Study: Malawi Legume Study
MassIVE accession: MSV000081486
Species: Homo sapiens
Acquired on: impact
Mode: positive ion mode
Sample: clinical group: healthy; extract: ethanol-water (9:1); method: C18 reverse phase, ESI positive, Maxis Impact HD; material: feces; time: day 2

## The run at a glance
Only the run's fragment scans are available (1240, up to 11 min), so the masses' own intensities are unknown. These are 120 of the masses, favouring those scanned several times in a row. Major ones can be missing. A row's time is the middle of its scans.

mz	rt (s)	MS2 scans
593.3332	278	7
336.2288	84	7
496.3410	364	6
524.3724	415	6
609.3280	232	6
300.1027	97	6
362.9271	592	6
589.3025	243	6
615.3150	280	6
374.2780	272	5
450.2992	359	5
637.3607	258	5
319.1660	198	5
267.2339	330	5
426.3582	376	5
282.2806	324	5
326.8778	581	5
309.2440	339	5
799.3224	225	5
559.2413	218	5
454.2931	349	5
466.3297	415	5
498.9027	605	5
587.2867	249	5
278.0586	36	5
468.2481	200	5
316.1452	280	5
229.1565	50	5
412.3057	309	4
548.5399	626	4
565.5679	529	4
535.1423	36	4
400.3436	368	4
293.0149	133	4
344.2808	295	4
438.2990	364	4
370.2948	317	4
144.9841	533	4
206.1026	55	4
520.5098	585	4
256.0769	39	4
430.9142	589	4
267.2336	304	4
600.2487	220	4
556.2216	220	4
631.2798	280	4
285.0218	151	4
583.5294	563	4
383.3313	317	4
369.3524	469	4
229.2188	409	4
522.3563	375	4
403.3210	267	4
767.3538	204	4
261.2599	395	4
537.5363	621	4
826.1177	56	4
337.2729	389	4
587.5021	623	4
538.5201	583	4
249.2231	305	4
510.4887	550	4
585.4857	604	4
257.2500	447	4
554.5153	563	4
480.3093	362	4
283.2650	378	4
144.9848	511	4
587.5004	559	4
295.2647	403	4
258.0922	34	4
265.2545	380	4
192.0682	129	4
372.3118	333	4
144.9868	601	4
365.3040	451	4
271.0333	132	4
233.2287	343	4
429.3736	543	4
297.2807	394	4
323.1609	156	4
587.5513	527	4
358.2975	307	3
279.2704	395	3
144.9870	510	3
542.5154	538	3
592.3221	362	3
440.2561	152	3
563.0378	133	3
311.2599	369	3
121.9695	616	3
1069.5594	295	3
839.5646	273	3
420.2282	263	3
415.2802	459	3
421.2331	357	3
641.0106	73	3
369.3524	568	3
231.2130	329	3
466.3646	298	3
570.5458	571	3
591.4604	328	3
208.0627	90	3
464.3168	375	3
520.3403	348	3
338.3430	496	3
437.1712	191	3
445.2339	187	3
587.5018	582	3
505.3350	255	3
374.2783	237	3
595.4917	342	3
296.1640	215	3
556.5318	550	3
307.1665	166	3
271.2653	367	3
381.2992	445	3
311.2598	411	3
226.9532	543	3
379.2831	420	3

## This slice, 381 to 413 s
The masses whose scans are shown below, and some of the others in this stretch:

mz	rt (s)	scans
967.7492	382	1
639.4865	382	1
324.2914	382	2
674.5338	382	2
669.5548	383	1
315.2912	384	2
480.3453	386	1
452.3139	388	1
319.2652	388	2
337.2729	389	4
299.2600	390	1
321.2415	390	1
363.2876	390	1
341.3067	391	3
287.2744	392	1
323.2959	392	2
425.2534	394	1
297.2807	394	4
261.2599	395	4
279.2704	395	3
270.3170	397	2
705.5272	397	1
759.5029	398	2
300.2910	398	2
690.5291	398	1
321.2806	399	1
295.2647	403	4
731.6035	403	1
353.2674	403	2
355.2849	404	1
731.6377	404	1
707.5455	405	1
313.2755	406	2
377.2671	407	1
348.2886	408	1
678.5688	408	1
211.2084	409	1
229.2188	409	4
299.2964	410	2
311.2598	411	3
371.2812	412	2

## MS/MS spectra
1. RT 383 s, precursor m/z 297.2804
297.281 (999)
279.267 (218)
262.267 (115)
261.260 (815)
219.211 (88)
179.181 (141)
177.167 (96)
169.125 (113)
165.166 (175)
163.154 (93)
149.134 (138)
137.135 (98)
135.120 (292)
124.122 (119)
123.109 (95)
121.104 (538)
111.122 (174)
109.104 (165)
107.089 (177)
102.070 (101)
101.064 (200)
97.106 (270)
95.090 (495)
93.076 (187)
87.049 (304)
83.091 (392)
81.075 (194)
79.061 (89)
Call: Ion formula probably C19H37O2+. A better scan would help confirm this. Some main peaks are unassigned, so the spectrum may be mixed.

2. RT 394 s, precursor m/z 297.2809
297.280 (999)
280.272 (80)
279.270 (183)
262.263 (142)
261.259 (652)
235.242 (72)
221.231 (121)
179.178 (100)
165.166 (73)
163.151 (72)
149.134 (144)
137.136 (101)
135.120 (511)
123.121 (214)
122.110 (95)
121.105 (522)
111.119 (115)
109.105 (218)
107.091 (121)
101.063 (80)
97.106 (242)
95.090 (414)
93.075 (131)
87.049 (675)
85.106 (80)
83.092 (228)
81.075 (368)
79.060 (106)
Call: Ion formula probably C19H37O2+. A better scan would help confirm this. Some main peaks are unassigned, so the spectrum may be mixed.

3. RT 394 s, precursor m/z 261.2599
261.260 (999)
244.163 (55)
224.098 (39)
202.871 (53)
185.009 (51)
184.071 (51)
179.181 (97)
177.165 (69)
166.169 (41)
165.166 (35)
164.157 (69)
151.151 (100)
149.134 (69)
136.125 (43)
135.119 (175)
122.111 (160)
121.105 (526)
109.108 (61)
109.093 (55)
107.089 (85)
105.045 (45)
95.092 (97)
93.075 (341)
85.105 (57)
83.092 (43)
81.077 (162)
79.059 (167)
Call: Composition C19H33+; not identified further. A better scan would help confirm this. Some main peaks are unassigned, so the spectrum may be mixed.

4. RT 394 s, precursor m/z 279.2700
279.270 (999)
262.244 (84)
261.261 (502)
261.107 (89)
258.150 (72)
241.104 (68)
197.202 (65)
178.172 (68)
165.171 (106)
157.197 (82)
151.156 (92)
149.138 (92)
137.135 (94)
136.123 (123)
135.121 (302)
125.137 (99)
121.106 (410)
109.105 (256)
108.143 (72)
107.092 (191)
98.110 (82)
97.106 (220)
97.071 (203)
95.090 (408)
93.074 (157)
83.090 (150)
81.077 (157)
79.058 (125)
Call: Mass differences fit NH3 to 262.244.

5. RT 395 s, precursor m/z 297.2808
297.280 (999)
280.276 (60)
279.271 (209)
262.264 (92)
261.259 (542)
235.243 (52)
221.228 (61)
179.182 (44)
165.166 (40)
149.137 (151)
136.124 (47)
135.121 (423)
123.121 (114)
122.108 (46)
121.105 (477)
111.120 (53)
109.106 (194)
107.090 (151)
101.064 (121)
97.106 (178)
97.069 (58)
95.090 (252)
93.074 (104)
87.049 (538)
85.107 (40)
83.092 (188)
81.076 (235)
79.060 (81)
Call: Ion formula probably C19H37O2+. A better scan would help confirm this. Some main peaks are unassigned, so the spectrum may be mixed.

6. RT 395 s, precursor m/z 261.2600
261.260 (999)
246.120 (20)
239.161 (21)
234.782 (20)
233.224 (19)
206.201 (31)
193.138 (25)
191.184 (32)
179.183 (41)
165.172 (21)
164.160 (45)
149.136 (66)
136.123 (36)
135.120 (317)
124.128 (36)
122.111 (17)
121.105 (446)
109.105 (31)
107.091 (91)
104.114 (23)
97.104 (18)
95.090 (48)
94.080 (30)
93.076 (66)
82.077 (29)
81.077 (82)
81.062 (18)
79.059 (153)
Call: Ion formula probably C19H33+. A better scan would help confirm this.

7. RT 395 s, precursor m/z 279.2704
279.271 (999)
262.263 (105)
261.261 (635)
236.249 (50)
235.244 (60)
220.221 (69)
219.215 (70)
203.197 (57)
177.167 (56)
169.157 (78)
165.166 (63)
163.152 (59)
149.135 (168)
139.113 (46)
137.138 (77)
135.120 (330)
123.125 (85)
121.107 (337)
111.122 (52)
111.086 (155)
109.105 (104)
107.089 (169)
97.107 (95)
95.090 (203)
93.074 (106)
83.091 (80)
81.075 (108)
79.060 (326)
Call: Mass differences fit H2O to 261.261.

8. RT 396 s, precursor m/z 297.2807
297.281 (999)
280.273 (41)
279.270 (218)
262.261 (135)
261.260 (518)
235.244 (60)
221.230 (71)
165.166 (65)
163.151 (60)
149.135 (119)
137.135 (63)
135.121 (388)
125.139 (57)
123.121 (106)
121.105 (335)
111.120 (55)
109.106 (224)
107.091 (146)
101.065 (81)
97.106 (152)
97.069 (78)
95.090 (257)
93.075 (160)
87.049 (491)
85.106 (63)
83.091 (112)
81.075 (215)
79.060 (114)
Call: Ion formula probably C19H37O2+. A better scan would help confirm this. Some main peaks are unassigned, so the spectrum may be mixed.

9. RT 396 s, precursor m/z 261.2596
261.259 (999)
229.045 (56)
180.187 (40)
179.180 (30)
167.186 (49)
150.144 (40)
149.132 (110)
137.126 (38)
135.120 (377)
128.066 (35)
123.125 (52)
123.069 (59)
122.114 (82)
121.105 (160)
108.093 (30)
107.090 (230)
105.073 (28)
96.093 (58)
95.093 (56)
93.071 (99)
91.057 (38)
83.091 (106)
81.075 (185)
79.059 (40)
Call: Composition C19H33+; not identified further. A better scan would help confirm this.

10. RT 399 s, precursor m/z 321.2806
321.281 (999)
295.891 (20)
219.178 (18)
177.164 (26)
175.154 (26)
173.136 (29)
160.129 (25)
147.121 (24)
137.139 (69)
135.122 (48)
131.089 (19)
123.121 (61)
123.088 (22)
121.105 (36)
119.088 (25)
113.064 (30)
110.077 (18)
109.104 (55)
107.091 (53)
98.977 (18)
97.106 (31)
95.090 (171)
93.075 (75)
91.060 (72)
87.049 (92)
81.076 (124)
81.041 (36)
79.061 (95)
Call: Ion formula probably C21H37O2+.

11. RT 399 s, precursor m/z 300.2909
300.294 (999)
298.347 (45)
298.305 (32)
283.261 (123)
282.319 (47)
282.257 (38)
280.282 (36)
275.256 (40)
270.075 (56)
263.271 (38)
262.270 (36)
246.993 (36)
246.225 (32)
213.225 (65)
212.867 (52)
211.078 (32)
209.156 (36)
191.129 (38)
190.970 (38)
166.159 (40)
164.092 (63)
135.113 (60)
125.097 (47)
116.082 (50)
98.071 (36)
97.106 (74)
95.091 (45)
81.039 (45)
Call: No confident match or formula.

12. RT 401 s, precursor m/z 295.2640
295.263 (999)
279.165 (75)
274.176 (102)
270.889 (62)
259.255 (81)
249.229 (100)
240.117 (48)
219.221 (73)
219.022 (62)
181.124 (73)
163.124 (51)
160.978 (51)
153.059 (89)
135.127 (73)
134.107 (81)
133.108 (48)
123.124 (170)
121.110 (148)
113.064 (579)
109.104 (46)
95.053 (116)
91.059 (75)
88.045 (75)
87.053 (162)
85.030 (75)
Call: Composition C19H35O2+; not identified further. A better scan would help confirm this. Some main peaks are unassigned, so the spectrum may be mixed.

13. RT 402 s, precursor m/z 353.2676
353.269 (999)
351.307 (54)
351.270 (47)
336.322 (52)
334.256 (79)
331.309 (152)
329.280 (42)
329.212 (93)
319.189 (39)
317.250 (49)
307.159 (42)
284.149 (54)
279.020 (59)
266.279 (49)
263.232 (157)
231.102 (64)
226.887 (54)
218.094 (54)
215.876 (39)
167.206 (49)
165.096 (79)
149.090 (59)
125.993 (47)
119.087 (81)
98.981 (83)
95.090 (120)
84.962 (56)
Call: Ion formula probably C21H37O4+. A better scan would help confirm this.

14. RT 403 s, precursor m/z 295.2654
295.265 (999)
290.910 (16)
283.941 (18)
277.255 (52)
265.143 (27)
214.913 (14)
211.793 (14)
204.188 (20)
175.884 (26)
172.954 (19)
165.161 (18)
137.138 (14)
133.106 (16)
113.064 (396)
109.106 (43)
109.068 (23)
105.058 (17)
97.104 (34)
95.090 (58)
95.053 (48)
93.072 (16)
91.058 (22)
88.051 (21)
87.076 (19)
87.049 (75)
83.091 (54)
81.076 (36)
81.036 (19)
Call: Composition C19H35O2+; not identified further. A better scan would help confirm this.

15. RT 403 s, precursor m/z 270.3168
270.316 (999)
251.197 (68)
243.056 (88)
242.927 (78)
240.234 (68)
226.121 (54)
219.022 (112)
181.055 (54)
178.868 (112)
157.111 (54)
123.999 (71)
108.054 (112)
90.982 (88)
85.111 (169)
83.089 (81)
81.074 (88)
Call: Ion formula probably C18H40N+. A better scan would help confirm this.

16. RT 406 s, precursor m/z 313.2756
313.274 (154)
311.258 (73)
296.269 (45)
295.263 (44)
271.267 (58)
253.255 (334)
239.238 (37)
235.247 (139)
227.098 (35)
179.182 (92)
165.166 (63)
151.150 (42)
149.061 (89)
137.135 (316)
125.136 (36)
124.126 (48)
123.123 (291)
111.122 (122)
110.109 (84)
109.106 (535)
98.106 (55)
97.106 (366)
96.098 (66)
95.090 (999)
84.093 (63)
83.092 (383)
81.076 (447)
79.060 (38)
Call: Ion formula probably C19H37O3+. A better scan would help confirm this. Some main peaks are unassigned, so the spectrum may be mixed.

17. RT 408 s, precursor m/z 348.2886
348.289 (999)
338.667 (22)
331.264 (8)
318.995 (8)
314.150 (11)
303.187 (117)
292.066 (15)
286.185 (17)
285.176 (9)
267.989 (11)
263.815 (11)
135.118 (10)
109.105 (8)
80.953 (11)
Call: Ion formula probably C22H38NO2+. A better scan would help confirm this.

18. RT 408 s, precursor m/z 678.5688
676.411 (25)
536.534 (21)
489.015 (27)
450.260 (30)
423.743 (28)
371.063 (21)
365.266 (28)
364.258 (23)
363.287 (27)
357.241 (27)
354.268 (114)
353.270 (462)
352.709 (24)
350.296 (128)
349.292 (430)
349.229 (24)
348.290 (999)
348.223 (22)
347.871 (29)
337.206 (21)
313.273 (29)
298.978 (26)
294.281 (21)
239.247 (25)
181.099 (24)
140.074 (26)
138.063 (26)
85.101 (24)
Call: Ion formula probably C41H76NO6+.
Fragment ions:
- 353.270 C21H37O4+
- 348.290 C22H38NO2+

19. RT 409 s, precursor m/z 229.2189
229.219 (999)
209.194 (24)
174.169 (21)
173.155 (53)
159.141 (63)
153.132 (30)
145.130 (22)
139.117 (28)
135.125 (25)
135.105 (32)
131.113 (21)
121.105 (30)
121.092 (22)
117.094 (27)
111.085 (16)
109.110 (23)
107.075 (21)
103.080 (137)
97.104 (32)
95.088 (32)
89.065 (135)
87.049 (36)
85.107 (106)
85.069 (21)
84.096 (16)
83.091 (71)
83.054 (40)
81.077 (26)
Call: Unassigned.

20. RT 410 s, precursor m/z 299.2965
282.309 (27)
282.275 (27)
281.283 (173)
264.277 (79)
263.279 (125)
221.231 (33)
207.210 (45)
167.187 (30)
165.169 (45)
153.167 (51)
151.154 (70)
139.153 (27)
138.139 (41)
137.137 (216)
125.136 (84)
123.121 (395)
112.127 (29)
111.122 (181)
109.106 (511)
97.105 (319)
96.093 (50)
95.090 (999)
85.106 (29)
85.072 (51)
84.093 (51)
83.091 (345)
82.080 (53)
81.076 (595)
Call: Ion formula probably C19H39O2+. Some main peaks are unassigned, so the spectrum may be mixed.

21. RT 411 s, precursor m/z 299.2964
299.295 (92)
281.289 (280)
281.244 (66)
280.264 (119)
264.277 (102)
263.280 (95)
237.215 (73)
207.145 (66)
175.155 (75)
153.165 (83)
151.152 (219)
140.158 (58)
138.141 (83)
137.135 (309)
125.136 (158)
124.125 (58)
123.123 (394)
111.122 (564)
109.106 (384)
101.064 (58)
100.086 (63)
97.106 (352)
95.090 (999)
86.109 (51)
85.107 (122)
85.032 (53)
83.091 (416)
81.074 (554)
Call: Composition C19H39O2+; not identified further. A better scan would help confirm this. Some main peaks are unassigned, so the spectrum may be mixed.

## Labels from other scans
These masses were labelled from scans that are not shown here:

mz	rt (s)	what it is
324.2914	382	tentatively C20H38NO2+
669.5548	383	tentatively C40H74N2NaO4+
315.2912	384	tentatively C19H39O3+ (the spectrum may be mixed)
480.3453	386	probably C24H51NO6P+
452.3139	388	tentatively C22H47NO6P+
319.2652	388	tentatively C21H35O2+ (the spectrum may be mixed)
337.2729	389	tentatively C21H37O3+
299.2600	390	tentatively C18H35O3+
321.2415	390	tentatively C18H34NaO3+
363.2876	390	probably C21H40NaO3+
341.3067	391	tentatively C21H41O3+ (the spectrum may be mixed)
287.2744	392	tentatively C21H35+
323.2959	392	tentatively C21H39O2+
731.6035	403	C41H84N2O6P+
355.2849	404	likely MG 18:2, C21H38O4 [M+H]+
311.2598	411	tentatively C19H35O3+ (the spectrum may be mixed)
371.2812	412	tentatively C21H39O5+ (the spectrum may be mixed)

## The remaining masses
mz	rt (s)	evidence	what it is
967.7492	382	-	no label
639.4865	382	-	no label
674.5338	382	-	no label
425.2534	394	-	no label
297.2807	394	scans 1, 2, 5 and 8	tentatively C19H37O2+ (the spectrum may be mixed)
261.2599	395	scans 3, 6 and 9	probably C19H33+ (the spectrum may be mixed)
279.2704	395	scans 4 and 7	no label
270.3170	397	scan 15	tentatively C18H40N+
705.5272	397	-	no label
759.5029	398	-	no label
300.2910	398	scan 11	no label
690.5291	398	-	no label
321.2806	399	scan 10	tentatively C21H37O2+
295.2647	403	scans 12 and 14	probably C19H35O2+ (the spectrum may be mixed)
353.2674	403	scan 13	tentatively C21H37O4+
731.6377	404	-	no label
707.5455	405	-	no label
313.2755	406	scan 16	tentatively C19H37O3+ (the spectrum may be mixed)
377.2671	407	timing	probably [M+Na]+ of the molecule that gives 355.2849 (likely MG 18:2)
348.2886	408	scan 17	tentatively C22H38NO2+
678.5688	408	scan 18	tentatively C41H76NO6+
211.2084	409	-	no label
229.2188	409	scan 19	no label
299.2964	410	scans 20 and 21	tentatively C19H39O2+ (the spectrum may be mixed)

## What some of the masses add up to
- At 404 s, 2 masses probably come from one molecule, likely MG 18:2 (C21H38O4): 355.2849 [M+H]+ and 377.2671 [M+Na]+.